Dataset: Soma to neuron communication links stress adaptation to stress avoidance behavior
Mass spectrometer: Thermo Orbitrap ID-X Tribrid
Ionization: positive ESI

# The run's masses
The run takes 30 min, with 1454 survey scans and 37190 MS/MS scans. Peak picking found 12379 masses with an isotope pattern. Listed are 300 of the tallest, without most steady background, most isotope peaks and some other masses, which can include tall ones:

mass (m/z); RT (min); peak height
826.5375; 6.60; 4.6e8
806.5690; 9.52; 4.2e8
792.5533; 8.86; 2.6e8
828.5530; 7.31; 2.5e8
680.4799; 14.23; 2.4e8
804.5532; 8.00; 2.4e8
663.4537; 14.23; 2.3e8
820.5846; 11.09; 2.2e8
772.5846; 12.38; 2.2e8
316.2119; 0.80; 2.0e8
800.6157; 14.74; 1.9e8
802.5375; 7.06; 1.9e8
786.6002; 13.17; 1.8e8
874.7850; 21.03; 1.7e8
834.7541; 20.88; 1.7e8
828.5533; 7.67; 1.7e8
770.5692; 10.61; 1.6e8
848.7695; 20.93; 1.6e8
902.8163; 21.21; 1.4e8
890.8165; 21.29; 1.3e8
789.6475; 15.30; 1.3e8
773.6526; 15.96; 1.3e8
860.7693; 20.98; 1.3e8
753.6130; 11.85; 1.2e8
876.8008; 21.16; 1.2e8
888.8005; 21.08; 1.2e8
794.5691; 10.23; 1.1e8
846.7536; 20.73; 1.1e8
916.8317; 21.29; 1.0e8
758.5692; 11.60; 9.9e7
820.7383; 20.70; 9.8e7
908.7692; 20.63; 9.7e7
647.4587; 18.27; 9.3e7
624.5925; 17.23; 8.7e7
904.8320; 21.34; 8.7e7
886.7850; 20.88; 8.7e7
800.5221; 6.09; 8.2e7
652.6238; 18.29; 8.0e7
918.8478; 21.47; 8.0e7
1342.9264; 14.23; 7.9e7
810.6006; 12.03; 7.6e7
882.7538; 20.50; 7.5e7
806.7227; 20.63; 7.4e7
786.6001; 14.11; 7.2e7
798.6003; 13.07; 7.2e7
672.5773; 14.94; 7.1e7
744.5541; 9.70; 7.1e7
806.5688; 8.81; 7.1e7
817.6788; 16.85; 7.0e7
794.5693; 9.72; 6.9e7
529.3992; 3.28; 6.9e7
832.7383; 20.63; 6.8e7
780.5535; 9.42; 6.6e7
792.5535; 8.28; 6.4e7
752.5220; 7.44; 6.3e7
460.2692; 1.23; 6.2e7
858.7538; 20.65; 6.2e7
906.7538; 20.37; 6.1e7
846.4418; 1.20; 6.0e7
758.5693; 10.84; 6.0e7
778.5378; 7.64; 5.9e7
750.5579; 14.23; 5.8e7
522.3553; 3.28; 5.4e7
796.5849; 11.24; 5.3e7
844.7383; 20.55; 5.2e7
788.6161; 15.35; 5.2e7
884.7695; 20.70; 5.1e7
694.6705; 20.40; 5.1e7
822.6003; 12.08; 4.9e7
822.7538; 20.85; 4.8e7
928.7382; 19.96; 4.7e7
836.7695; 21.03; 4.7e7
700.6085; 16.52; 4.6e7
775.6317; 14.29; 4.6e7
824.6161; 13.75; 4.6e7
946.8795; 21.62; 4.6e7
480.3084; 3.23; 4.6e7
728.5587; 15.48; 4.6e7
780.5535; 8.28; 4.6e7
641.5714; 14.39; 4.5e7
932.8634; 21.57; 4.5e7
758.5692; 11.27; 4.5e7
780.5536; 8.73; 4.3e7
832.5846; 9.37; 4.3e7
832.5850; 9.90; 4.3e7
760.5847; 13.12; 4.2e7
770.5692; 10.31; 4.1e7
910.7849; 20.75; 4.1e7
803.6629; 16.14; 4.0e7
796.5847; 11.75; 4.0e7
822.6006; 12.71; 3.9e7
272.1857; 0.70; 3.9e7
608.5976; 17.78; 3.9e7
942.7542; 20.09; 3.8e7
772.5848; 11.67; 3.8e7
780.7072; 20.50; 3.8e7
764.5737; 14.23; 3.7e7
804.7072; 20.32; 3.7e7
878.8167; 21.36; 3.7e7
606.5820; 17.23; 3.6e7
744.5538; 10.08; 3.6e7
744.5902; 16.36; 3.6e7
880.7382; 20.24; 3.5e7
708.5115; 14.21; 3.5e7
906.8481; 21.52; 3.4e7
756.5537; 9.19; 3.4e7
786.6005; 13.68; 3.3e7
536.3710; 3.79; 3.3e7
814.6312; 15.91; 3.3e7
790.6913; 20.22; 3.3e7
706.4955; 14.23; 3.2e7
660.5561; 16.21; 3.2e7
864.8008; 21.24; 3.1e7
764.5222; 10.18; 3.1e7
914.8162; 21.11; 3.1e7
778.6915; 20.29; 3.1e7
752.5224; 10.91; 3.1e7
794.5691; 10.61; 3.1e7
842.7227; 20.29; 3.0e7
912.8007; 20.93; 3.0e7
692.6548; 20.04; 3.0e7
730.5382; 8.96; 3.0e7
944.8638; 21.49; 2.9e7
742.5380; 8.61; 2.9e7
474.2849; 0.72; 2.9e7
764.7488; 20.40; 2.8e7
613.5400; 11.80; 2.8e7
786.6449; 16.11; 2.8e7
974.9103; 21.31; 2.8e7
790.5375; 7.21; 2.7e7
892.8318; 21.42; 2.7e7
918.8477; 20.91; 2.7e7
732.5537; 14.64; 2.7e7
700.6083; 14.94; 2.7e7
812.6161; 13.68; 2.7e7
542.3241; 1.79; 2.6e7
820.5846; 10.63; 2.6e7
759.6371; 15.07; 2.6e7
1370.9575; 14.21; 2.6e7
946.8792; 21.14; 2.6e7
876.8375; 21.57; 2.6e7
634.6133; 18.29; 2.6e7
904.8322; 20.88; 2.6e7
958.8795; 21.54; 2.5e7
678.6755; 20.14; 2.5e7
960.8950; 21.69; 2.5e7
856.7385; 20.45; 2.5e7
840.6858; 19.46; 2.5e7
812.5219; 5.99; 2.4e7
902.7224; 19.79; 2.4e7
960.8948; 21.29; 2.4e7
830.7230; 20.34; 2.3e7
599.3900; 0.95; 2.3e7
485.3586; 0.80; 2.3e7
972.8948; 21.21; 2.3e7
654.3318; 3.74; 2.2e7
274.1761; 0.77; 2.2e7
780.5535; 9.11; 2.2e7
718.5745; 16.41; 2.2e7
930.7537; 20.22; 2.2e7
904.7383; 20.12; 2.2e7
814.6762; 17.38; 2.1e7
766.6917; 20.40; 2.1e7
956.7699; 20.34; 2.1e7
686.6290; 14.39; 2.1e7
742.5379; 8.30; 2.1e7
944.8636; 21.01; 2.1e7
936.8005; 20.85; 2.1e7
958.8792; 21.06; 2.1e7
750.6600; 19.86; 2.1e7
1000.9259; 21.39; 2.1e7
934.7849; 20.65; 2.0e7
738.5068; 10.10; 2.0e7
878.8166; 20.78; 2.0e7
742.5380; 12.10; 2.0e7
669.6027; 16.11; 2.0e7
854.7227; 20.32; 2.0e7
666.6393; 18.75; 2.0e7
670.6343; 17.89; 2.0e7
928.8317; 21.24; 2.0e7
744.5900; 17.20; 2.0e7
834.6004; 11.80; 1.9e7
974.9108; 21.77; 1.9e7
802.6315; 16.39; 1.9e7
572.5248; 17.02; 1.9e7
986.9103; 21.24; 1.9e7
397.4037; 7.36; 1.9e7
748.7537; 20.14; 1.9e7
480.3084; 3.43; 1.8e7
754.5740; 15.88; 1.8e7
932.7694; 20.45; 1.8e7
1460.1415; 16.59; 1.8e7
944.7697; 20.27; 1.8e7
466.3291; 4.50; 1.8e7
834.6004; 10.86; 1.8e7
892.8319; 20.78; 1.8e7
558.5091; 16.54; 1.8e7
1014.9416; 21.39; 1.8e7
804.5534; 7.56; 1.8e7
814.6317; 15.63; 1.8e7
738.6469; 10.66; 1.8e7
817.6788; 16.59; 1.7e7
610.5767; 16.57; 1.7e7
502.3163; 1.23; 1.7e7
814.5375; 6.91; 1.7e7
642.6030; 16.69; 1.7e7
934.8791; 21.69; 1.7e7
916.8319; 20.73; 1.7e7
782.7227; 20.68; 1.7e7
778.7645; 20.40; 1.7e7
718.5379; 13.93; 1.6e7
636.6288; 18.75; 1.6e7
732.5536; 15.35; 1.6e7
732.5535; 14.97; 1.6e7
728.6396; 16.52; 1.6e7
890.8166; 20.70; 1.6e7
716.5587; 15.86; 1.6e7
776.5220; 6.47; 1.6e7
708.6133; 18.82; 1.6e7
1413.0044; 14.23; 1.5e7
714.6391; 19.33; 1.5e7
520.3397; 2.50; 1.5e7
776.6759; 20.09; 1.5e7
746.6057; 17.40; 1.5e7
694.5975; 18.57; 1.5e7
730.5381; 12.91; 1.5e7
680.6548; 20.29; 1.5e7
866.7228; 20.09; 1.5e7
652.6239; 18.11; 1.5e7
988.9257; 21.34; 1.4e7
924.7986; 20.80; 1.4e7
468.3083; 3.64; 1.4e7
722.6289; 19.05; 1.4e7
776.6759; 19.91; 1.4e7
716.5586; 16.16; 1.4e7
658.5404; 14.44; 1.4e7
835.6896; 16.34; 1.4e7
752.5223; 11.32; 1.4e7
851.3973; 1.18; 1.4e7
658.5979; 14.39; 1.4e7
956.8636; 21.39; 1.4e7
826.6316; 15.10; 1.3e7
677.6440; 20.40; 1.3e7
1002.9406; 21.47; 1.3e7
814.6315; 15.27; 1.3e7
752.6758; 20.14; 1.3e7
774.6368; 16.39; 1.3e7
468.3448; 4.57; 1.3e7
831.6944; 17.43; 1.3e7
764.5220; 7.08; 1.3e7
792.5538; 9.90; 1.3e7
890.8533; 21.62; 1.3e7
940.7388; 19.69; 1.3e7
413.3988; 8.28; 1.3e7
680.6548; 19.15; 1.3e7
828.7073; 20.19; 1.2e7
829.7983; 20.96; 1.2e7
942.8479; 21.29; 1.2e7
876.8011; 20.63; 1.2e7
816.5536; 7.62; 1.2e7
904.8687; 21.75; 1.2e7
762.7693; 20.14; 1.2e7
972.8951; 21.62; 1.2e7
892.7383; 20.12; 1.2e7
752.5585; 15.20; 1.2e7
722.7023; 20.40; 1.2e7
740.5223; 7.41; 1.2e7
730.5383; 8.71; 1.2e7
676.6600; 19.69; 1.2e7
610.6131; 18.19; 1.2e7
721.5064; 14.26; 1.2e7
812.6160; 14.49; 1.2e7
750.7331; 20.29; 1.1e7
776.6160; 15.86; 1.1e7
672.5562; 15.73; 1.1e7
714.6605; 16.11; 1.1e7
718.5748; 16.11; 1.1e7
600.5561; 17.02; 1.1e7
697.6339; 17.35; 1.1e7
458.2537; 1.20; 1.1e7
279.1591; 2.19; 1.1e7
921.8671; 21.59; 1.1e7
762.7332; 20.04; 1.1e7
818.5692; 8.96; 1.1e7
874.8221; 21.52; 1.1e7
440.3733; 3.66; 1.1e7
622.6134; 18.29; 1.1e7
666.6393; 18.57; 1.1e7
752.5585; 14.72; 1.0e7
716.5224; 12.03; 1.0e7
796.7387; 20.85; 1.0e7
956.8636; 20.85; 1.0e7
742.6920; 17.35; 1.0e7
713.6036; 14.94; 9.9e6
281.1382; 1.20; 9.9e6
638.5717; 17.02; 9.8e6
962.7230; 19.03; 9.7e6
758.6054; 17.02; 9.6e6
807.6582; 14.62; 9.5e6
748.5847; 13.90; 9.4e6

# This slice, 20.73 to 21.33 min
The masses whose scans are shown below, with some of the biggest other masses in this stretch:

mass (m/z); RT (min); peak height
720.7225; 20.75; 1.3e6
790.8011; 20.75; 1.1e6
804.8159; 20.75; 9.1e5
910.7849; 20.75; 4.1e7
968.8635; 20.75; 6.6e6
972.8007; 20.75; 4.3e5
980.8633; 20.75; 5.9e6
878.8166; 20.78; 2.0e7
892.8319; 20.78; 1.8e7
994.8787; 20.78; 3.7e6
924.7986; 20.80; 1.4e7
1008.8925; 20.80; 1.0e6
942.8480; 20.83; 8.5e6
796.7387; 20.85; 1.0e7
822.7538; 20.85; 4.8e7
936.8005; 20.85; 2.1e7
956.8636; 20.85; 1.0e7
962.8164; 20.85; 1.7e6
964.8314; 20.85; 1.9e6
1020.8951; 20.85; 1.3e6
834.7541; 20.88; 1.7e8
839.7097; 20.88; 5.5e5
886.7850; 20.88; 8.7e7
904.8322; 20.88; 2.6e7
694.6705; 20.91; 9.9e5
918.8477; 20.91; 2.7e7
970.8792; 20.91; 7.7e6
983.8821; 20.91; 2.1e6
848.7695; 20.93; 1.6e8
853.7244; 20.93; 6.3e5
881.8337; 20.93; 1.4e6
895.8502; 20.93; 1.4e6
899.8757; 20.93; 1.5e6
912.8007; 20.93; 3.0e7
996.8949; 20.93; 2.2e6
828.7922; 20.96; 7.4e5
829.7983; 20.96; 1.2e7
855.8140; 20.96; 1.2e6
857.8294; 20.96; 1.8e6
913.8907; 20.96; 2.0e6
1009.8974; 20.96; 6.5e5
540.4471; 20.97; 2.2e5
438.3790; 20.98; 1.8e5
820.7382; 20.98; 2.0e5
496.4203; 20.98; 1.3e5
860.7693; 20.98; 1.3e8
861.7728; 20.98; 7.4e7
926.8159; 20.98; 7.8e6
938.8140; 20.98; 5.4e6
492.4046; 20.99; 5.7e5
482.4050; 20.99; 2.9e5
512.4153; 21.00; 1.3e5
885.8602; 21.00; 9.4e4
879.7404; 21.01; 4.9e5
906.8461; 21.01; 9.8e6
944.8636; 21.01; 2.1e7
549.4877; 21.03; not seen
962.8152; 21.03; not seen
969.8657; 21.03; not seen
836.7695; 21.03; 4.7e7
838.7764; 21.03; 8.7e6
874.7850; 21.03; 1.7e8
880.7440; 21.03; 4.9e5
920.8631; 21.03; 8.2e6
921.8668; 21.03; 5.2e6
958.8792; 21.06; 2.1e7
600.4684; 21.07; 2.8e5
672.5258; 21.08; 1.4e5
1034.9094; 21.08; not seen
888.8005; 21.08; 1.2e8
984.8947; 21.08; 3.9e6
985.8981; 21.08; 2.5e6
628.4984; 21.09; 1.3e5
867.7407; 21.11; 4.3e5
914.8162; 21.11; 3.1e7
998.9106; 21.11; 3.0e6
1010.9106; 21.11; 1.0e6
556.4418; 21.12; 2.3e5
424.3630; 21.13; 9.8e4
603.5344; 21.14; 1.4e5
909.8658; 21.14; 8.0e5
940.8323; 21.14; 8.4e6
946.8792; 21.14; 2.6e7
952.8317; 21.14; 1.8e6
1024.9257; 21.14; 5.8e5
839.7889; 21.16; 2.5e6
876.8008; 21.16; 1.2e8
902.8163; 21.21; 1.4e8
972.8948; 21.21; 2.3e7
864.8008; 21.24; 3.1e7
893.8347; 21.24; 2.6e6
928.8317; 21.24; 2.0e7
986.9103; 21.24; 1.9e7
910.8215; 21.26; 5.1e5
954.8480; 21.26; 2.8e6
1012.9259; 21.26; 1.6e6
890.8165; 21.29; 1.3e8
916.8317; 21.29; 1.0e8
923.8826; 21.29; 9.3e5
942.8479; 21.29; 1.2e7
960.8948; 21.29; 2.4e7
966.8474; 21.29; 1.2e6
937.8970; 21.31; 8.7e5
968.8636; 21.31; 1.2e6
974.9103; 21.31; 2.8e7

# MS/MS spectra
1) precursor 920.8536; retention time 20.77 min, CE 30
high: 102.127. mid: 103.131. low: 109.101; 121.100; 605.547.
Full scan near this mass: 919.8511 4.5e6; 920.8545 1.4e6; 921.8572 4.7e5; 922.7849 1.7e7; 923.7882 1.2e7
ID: Ion formula probably C58H112NO6+. The selected precursor is its M+2 isotope peak.

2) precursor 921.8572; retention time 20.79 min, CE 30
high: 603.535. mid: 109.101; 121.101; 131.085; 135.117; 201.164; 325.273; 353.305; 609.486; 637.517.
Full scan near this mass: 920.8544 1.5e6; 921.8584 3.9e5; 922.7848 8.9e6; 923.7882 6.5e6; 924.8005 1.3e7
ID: Ion formula probably C57H113N2O6+. Another ion of the same compound would help confirm this.
Peaks: m/z 109.101 C8H13+; m/z 121.101 C9H13+; m/z 131.085 C10H11+; m/z 135.117 C10H15+; m/z 201.164 C15H21+; m/z 325.273 C20H37O3+; m/z 353.305 C22H41O3+

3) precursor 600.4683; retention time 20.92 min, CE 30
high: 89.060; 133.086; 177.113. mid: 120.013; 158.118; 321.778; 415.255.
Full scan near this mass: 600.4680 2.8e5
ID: Composition C30H66NO10+; not identified further. Class: Organooxygen compounds.
Peaks: m/z 89.060 C4H9O2+; m/z 133.086 C6H13O3+; m/z 158.118 C8H16NO2+; m/z 177.113 C8H17O4+

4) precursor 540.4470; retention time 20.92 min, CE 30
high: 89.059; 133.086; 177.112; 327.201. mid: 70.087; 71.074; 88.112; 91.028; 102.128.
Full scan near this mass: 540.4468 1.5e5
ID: Composition C28H62NO8+; not identified further. Class: Organooxygen compounds.
Peaks: m/z 327.201 C14H31O8+

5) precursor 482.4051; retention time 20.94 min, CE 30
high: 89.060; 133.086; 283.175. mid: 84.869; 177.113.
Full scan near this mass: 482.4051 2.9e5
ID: [M+NH4]+ of C25H52O7; a weak lead is CCCCCCCCCCCCCOCCOCCOCCOCCOCCOCCO or something close to it. Class: Organooxygen compounds.
Peaks: m/z 283.175 C12H27O7+
Structure candidates for C25H52O7 [M+NH4]+, most likely first: CCCCCCCCCCCCCOCCOCCOCCOCCOCCOCCO: 32%; not listed: 68%

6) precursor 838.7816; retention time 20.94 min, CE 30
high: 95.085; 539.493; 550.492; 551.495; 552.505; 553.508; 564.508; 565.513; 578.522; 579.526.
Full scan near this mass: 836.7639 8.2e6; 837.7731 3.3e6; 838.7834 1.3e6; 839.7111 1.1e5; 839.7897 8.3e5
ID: Small ions: 95.085 C7H11+.

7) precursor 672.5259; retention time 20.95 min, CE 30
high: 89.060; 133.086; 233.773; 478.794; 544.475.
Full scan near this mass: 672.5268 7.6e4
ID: Likely formula C34H70O11 ([M+NH4]+, ion C34H74NO11+).
Peaks: m/z 89.060 C4H9O2+; m/z 133.086 C6H13O3+
Structure candidates for C34H70O11 [M+NH4]+, most likely first: CCCCCCCCCCCCCCOCCOCCOCCOCCOCCOCCOCCOCCOCCOCCO: 26%; CCCCCCCCOCCOCCOCCOCCOCCOCCOCCOCCOCCOCCOCCCCCC: 3%; not listed: 71%

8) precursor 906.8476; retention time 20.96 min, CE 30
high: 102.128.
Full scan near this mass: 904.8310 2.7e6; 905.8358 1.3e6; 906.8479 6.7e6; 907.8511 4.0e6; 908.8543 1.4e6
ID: Composition C57H112NO6+; not identified further. A better scan would help confirm this.

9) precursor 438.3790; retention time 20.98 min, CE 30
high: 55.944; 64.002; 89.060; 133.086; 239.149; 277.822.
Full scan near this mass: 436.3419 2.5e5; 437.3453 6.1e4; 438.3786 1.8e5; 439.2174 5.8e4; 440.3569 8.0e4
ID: Likely formula C23H48O6 ([M+NH4]+, ion C23H52NO6+). Class: Organooxygen compounds.
Peaks: m/z 239.149 C10H23O6+
Structure candidates for C23H48O6 [M+NH4]+, most likely first: 2-[2-[2-[2-(2-tridecoxyethoxy)ethoxy]ethoxy]ethoxy]ethanol, CCCCCCCCCCCCCOCCOCCOCCOCCOCCO: 15%; CCCCCCCCCCCC(C)OCCOCCOCCOCCOCCO (in silico): 5%; not listed: 80%

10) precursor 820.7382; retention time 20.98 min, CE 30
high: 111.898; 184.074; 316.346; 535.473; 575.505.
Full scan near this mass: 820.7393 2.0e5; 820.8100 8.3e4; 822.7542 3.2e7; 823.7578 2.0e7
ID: Lipid: TG 48:2 (C51H94O6, [M+NH4]+).

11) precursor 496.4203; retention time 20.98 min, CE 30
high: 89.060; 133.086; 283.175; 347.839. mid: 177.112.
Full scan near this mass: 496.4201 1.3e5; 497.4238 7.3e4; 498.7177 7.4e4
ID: Likely formula C26H54O7 ([M+NH4]+, ion C26H58NO7+). Class: Organooxygen compounds.
Peaks: m/z 283.175 C12H27O7+

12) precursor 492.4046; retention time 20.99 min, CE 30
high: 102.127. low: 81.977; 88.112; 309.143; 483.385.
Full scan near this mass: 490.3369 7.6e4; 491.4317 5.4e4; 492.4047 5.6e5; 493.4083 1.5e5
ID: Ion formula probably C30H54NO4+.
Peaks: m/z 88.112 C5H14N+; m/z 102.127 C6H16N+

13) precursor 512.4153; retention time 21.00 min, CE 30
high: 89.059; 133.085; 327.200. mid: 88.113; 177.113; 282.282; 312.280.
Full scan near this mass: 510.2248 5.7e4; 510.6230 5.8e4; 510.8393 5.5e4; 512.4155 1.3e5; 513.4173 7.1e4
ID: Composition C26H58NO8+; not identified further. Class: Organooxygen compounds.
Peaks: m/z 89.059 C4H9O2+; m/z 133.085 C6H13O3+; m/z 177.113 C8H17O4+; m/z 327.200 C14H31O8+

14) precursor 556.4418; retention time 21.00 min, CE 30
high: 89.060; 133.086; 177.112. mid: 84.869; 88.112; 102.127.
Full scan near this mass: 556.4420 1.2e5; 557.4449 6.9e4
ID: Composition C28H62NO9+; not identified further. Class: Organooxygen compounds.
Peaks: m/z 89.060 C4H9O2+; m/z 133.086 C6H13O3+; m/z 177.112 C8H17O4+

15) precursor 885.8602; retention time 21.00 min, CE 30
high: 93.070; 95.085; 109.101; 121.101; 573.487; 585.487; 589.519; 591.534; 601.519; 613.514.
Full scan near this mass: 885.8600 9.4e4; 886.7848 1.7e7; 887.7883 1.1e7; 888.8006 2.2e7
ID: Small ions: 121.101 C9H13+, 109.101 C8H13+, 95.085 C7H11+, 93.070 C7H9+.

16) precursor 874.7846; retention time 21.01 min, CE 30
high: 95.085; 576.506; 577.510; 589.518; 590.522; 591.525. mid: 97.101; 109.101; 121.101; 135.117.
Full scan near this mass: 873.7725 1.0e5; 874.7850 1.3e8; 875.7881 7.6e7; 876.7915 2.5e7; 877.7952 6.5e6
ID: Lipid: TG 52:3 (C55H100O6, [M+NH4]+).
Peaks: m/z 95.085 C7H11+; m/z 97.101 C7H13+; m/z 109.101 C8H13+; m/z 121.101 C9H13+; m/z 135.117 C10H15+; m/z 589.518 C38H69O4+

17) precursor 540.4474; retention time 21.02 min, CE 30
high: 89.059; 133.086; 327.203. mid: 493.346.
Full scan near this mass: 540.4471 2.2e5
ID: [M+NH4]+ of C28H58O8; a weak lead is CCCCCCCCCCCCCCOCCOCCOCCOCCOCCOCCOCCO or something close to it. Class: Organooxygen compounds.

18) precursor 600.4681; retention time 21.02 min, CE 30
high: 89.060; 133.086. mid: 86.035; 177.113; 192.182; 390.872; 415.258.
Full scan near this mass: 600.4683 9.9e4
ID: [M+NH4]+ of C30H62O10; a weak lead is Polidocanol, CCCCCCCCCCCCOCCOCCOCCOCCOCCOCCOCCOCCOCCO or something close to it. Class: Organooxygen compounds. A better scan would help confirm this.
Peaks: m/z 89.060 C4H9O2+; m/z 133.086 C6H13O3+

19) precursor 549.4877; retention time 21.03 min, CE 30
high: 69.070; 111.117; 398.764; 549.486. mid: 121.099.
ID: Ion formula probably C35H65O4+.
Peaks: m/z 69.070 C5H9+; m/z 111.117 C8H15+; m/z 549.486 precursor

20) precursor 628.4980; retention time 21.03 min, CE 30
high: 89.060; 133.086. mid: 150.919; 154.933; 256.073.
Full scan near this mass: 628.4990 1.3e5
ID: Likely formula C32H66O10 ([M+NH4]+, ion C32H70NO10+). A better scan would help confirm this.
Peaks: m/z 89.060 C4H9O2+; m/z 133.086 C6H13O3+
Structure candidates for C32H66O10 [M+NH4]+, most likely first: CCCCCCCCCCCCCCOCCOCCOCCOCCOCCOCCOCCOCCOCCO: 24%; CCCCCCCOCCOCCOCCOCCOCCOCCOCCOCCOCCOCCCCCCC: 3%; not listed: 73%

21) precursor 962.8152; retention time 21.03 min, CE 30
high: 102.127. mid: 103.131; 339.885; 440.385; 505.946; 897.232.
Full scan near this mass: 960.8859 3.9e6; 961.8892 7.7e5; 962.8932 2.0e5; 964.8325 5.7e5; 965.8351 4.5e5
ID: Ion formula probably C62H108NO6+. A better scan would help confirm this.

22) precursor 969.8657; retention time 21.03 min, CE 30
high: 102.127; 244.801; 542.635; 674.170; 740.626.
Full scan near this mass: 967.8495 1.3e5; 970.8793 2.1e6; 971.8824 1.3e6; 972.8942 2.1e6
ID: Ion formula probably C62H114NO6+. The selected precursor is its M+1 isotope peak.

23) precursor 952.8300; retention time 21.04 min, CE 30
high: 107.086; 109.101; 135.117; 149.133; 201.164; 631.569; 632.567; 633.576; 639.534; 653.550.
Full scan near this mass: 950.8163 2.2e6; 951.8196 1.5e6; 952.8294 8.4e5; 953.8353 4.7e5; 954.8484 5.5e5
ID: Composition C61H110NO6+; not identified further. Class: Glycerolipids.
Peaks: m/z 107.086 C8H11+; m/z 109.101 C8H13+; m/z 135.117 C10H15+; m/z 149.133 C11H17+; m/z 201.164 C15H21+; m/z 631.569 C44H73NO+•; m/z 639.534 C42H71O4+; m/z 653.550 C43H73O4+

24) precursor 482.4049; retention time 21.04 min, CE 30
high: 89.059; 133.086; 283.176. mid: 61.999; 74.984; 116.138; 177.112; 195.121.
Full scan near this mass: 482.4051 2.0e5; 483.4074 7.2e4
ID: Likely formula C25H52O7 ([M+NH4]+, ion C25H56NO7+). Class: Organooxygen compounds.
Structure candidates for C25H52O7 [M+NH4]+, most likely first: CCCCCCCCCCCCCOCCOCCOCCOCCOCCOCCO: 28%; CCCCCCCCCCCC(C)OCCOCCOCCOCCOCCOCCO (in silico): 6%; not listed: 66%

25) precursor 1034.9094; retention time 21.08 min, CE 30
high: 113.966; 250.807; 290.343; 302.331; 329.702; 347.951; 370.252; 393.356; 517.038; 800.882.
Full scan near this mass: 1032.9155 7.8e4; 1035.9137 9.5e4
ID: Ion formula probably C67H120NO6+. A better scan would help confirm this. Some main peaks are unassigned, so the spectrum may be mixed.

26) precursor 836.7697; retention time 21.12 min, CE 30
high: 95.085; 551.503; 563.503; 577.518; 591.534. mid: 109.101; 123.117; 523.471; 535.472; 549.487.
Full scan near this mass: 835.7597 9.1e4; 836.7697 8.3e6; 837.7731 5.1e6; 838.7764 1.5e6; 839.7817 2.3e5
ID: triacylglycerol; TG 49:1; C52H98O6; [M+NH4]+.
Peaks: m/z 95.085 C7H11+; m/z 109.101 C8H13+; m/z 123.117 C9H15+; m/z 523.471 C33H63O4+; m/z 535.472 C34H63O4+; m/z 549.487 C35H65O4+; m/z 551.503 C35H67O4+; m/z 563.503 C36H67O4+; m/z 577.518 C37H69O4+; m/z 591.534 C38H71O4+

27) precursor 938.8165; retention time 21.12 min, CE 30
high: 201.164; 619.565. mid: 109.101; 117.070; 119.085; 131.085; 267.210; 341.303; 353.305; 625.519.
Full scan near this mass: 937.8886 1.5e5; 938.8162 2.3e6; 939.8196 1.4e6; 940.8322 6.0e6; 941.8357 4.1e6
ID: Likely formula C60H104O6 ([M+NH4]+, ion C60H108NO6+). Class: Glycerolipids.
Peaks: m/z 109.101 C8H13+; m/z 117.070 C9H9+; m/z 119.085 C9H11+; m/z 131.085 C10H11+; m/z 201.164 C15H21+; m/z 267.210 C20H27+; m/z 341.303 C21H41O3+; m/z 353.305 C22H41O3+; m/z 619.565 C40H75O4+; m/z 625.519 C41H69O4+

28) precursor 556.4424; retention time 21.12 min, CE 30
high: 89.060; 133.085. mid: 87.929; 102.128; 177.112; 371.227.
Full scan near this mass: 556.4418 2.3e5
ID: Composition C28H62NO9+; not identified further. Class: Organooxygen compounds.
Peaks: m/z 89.060 C4H9O2+; m/z 133.085 C6H13O3+; m/z 177.112 C8H17O4+; m/z 371.227 C16H35O9+

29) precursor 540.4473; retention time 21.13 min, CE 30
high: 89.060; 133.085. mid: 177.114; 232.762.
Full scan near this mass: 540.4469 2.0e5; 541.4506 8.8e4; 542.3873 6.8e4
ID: Composition C28H62NO8+; not identified further. Class: Organooxygen compounds.

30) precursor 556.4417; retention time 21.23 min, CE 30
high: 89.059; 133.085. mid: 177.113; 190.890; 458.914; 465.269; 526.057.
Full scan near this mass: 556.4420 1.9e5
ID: Likely formula C28H58O9 ([M+NH4]+, ion C28H62NO9+). Class: Organooxygen compounds. A better scan would help confirm this.
Peaks: m/z 89.059 C4H9O2+; m/z 133.085 C6H13O3+
Structure candidates for C28H58O9 [M+NH4]+, most likely first: Octaethylene glycol monododecyl ether, CCCCCCCCCCCCOCCOCCOCCOCCOCCOCCOCCOCCO: 27%; CCCCCCOCCOCCOCCOCCOCCOCCOCCOCCOCCCCCC: 6%; CCCCCCCOCCOCCOCCOCCOCCOCCOCCOCCOCCCCC: 4%; not listed: 63%

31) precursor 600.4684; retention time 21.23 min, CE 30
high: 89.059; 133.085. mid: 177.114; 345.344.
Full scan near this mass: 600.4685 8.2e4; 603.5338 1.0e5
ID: [M+NH4]+ of C30H62O10; probably Polidocanol, CCCCCCCCCCCCOCCOCCOCCOCCOCCOCCOCCOCCOCCO or a near isomer. Class: Organooxygen compounds.
Peaks: m/z 89.059 C4H9O2+; m/z 133.085 C6H13O3+; m/z 177.114 C11H15NO+•

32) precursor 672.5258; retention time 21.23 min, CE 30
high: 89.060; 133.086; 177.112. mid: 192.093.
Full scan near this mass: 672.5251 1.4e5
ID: Likely formula C34H70O11 ([M+NH4]+, ion C34H74NO11+). Class: Organooxygen compounds.
Peaks: m/z 89.060 C4H9O2+; m/z 133.086 C6H13O3+; m/z 177.112 C8H17O4+; m/z 192.093 C15H12+•
Structure candidates for C34H70O11 [M+NH4]+, most likely first: CCCCCCCCCCCCCCOCCOCCOCCOCCOCCOCCOCCOCCOCCOCCO: 20%; CCCCCCCOCCOCCOCCOCCOCCOCCOCCOCCOCCOCCOCCCCCCC: 4%; CCCCCCCCOCCOCCOCCOCCOCCOCCOCCOCCOCCOCCOCCCCCC: 4%; not listed: 72%

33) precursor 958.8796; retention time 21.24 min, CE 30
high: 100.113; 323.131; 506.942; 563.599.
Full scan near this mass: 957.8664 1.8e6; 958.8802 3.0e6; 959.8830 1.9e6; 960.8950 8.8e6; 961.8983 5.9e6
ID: Ion formula probably C61H116NO6+. Class: Glycerolipids.

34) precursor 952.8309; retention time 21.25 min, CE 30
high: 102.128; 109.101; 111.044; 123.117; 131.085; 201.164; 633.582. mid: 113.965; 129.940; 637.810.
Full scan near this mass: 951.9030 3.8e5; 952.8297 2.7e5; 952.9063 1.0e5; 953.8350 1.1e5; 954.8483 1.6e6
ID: Ion formula probably C61H110NO6+. A better scan would help confirm this.
Peaks: m/z 109.101 C8H13+; m/z 111.044 C6H7O2+; m/z 123.117 C9H15+; m/z 131.085 C10H11+; m/z 201.164 C15H21+; m/z 633.582 C41H77O4+

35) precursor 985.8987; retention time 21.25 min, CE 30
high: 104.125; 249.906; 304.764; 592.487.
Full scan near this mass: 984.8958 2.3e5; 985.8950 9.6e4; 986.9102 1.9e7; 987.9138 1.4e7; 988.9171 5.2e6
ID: Ion formula probably C63H118NO6+. The selected precursor is its M+1 isotope peak.

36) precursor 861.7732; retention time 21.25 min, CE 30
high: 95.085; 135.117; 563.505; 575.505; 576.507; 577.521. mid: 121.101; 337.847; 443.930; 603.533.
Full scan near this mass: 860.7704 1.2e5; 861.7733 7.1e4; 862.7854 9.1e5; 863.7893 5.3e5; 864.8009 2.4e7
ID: Composition C54H102NO6+; not identified further. The selected precursor is its M+1 isotope peak.

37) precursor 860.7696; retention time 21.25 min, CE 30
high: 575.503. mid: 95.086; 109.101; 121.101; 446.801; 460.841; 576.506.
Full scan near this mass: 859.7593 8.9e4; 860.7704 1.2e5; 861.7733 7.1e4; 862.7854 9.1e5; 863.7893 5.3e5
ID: Level 3: TG 51:3 | C54H98O6 | [M+NH4]+.
Peaks: m/z 95.086 C7H11+; m/z 109.101 C8H13+; m/z 121.101 C9H13+; m/z 575.503 C37H67O4+

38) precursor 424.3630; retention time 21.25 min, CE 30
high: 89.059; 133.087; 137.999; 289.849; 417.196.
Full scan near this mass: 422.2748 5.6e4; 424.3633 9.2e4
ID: [M+NH4]+ of C22H46O6; a weak lead is Laureth-5, CCCCCCCCCCCCOCCOCCOCCOCCOCCO or something close to it.

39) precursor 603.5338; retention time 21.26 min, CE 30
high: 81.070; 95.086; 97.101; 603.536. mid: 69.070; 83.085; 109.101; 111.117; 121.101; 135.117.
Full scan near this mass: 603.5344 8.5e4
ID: Composition C39H71O4+; not identified further. Class: Glycerolipids.
Peaks: m/z 69.070 C5H9+; m/z 81.070 C6H9+; m/z 83.085 C6H11+; m/z 95.086 C7H11+; m/z 97.101 C7H13+; m/z 109.101 C8H13+; m/z 111.117 C8H15+; m/z 121.101 C9H13+; m/z 135.117 C10H15+; m/z 603.536 precursor

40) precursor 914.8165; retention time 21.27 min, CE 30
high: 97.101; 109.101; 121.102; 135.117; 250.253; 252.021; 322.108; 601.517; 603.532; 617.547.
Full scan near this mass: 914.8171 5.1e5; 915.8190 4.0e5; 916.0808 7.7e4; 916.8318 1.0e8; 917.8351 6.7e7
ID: Composition C58H108NO6+; not identified further. Class: Glycerolipids.
Peaks: m/z 97.101 C7H13+; m/z 109.101 C8H13+; m/z 121.102 C9H13+; m/z 135.117 C10H15+; m/z 250.253 C17H32N+; m/z 601.517 C39H69O4+; m/z 603.532 C39H71O4+

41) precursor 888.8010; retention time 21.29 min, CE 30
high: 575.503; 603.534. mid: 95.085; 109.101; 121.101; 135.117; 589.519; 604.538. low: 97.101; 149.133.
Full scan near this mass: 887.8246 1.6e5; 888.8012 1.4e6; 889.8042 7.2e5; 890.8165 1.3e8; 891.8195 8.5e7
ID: [M+NH4]+ of TG 53:3, C56H102O6 (rule-based lipid annotation).
Peaks: m/z 95.085 C7H11+; m/z 97.101 C7H13+; m/z 109.101 C8H13+; m/z 121.101 C9H13+; m/z 135.117 C10H15+; m/z 149.133 C11H17+; m/z 575.503 C37H67O4+; m/z 589.519 C38H69O4+; m/z 603.534 C39H71O4+

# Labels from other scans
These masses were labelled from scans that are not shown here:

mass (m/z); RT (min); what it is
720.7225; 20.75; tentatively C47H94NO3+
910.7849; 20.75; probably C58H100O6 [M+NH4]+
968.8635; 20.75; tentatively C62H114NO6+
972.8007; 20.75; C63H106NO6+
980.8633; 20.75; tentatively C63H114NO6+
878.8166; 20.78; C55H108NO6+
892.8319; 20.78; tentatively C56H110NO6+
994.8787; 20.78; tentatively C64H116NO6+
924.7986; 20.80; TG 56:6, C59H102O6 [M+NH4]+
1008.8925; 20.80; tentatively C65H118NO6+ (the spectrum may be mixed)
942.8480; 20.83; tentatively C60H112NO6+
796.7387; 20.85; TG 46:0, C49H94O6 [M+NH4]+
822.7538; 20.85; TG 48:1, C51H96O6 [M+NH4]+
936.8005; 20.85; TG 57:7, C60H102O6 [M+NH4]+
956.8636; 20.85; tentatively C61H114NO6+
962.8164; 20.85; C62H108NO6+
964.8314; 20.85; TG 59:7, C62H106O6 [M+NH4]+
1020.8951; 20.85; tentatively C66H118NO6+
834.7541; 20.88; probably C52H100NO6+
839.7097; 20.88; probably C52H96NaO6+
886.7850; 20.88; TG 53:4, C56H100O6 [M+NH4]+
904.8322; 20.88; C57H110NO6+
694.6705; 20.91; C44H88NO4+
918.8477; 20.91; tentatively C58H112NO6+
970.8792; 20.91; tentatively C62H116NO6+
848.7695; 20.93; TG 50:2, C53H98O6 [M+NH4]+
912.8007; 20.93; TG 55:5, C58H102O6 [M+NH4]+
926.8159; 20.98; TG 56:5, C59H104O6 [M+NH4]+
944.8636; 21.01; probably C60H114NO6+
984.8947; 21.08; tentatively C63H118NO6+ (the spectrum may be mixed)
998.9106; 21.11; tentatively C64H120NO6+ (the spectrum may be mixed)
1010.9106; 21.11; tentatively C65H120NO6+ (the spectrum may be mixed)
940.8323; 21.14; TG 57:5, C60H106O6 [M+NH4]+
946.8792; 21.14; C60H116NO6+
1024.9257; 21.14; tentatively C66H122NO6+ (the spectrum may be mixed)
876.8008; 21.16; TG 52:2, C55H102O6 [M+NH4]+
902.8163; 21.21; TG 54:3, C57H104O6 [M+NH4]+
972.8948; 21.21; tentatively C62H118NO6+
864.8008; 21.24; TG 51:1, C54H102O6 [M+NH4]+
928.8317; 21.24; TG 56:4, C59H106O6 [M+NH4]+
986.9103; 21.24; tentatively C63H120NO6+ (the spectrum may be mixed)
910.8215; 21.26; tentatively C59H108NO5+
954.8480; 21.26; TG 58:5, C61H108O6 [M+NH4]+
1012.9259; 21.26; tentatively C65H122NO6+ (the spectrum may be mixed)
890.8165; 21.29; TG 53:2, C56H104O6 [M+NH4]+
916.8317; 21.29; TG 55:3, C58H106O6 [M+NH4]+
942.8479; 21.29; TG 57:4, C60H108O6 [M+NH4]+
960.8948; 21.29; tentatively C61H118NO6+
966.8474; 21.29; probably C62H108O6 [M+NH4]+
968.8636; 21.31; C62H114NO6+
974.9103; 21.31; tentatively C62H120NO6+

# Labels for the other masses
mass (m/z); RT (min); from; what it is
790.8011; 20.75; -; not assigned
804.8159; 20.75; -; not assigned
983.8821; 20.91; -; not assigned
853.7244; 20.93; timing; probably [M+Na]+ of the molecule that gives 848.7695 (TG 50:2)
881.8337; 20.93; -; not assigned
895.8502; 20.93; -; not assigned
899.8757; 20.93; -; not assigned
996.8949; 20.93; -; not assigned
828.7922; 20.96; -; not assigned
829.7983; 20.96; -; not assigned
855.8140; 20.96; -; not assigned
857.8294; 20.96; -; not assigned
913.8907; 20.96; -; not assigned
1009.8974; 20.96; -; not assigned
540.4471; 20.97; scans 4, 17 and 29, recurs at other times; tentatively CCCCCCCCCCCCCCOCCOCCOCCOCCOCCOCCOCCO or an isomer, C28H58O8 [M+NH4]+, usually a lab contaminant (perhaps background, or a peak's tail)
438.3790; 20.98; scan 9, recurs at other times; probably C23H48O6 [M+NH4]+ (perhaps background, or a peak's tail)
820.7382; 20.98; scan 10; TG 48:2, C51H94O6 [M+NH4]+
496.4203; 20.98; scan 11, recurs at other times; probably C26H54O7 [M+NH4]+ (perhaps background, or a peak's tail)
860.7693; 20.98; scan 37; TG 51:3, C54H98O6 [M+NH4]+
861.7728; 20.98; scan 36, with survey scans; probably an isotope peak of 860.7693
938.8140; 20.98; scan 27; probably C60H104O6 [M+NH4]+
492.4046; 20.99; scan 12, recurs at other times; tentatively C30H54NO4+ (perhaps background, or a peak's tail)
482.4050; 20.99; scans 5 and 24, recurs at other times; tentatively CCCCCCCCCCCCCOCCOCCOCCOCCOCCOCCO or an isomer, C25H52O7 [M+NH4]+, usually a lab contaminant (perhaps background, or a peak's tail)
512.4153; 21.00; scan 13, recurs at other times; C26H58NO8+ (perhaps background, or a peak's tail)
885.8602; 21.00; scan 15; not assigned
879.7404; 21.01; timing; probably [M+Na]+ of the molecule that gives 874.7850 (TG 52:3)
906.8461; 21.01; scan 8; probably C57H112NO6+
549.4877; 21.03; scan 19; tentatively C35H65O4+ (not in the survey scan, so doubtful)
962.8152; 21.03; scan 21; tentatively C62H108NO6+ (not in the survey scan, so doubtful)
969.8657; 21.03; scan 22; perhaps an isotope peak of C62H114NO6+ (not in the survey scan, so doubtful)
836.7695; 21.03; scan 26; TG 49:1, C52H98O6 [M+NH4]+
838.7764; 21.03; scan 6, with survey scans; probably an isotope peak of 836.7695
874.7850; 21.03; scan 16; TG 52:3, C55H100O6 [M+NH4]+
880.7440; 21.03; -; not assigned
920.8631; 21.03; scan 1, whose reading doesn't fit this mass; not assigned
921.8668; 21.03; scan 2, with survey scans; probably an isotope peak of 920.8631, and not the ion that its scan alone suggests
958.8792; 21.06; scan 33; tentatively C61H116NO6+
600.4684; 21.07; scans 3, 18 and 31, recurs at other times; likely Polidocanol or an isomer, C30H62O10 [M+NH4]+, usually a lab contaminant (perhaps background, or a peak's tail)
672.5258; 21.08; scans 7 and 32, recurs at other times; probably C34H70O11 [M+NH4]+ (perhaps background, or a peak's tail)
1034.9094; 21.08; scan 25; tentatively C67H120NO6+ (the spectrum may be mixed) (not in the survey scan, so doubtful)
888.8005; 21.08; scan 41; TG 53:3, C56H102O6 [M+NH4]+
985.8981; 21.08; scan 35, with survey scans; probably an isotope peak of 984.8947
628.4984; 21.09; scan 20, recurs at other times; probably C32H66O10 [M+NH4]+ (perhaps background, or a peak's tail)
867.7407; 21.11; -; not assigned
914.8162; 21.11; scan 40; C58H108NO6+
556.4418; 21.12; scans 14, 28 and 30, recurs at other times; probably C28H58O9 [M+NH4]+ (perhaps background, or a peak's tail)
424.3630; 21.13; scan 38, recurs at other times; tentatively Laureth-5 or an isomer, C22H46O6 [M+NH4]+, usually a lab contaminant (perhaps background, or a peak's tail)
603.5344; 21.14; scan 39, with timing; C39H71O4+, probably an in-source fragment of the molecule that gives 888.8005 (TG 53:3)
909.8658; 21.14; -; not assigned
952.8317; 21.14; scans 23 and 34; C61H110NO6+
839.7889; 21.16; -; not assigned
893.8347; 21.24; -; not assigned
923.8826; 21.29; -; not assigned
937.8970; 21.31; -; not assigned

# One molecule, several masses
- At 20.93 min, 2 masses probably come from one molecule, TG 50:2 (C53H98O6): 848.7695 [M+NH4]+ and 853.7244 [M+Na]+.
- At 21.03 min, 2 masses probably come from one molecule, TG 52:3 (C55H100O6): 874.7850 [M+NH4]+ and 879.7404 [M+Na]+.
- At 21.08 min, 2 masses probably come from one molecule, TG 53:3 (C56H102O6): 888.8005 [M+NH4]+ and 603.5344 fragment.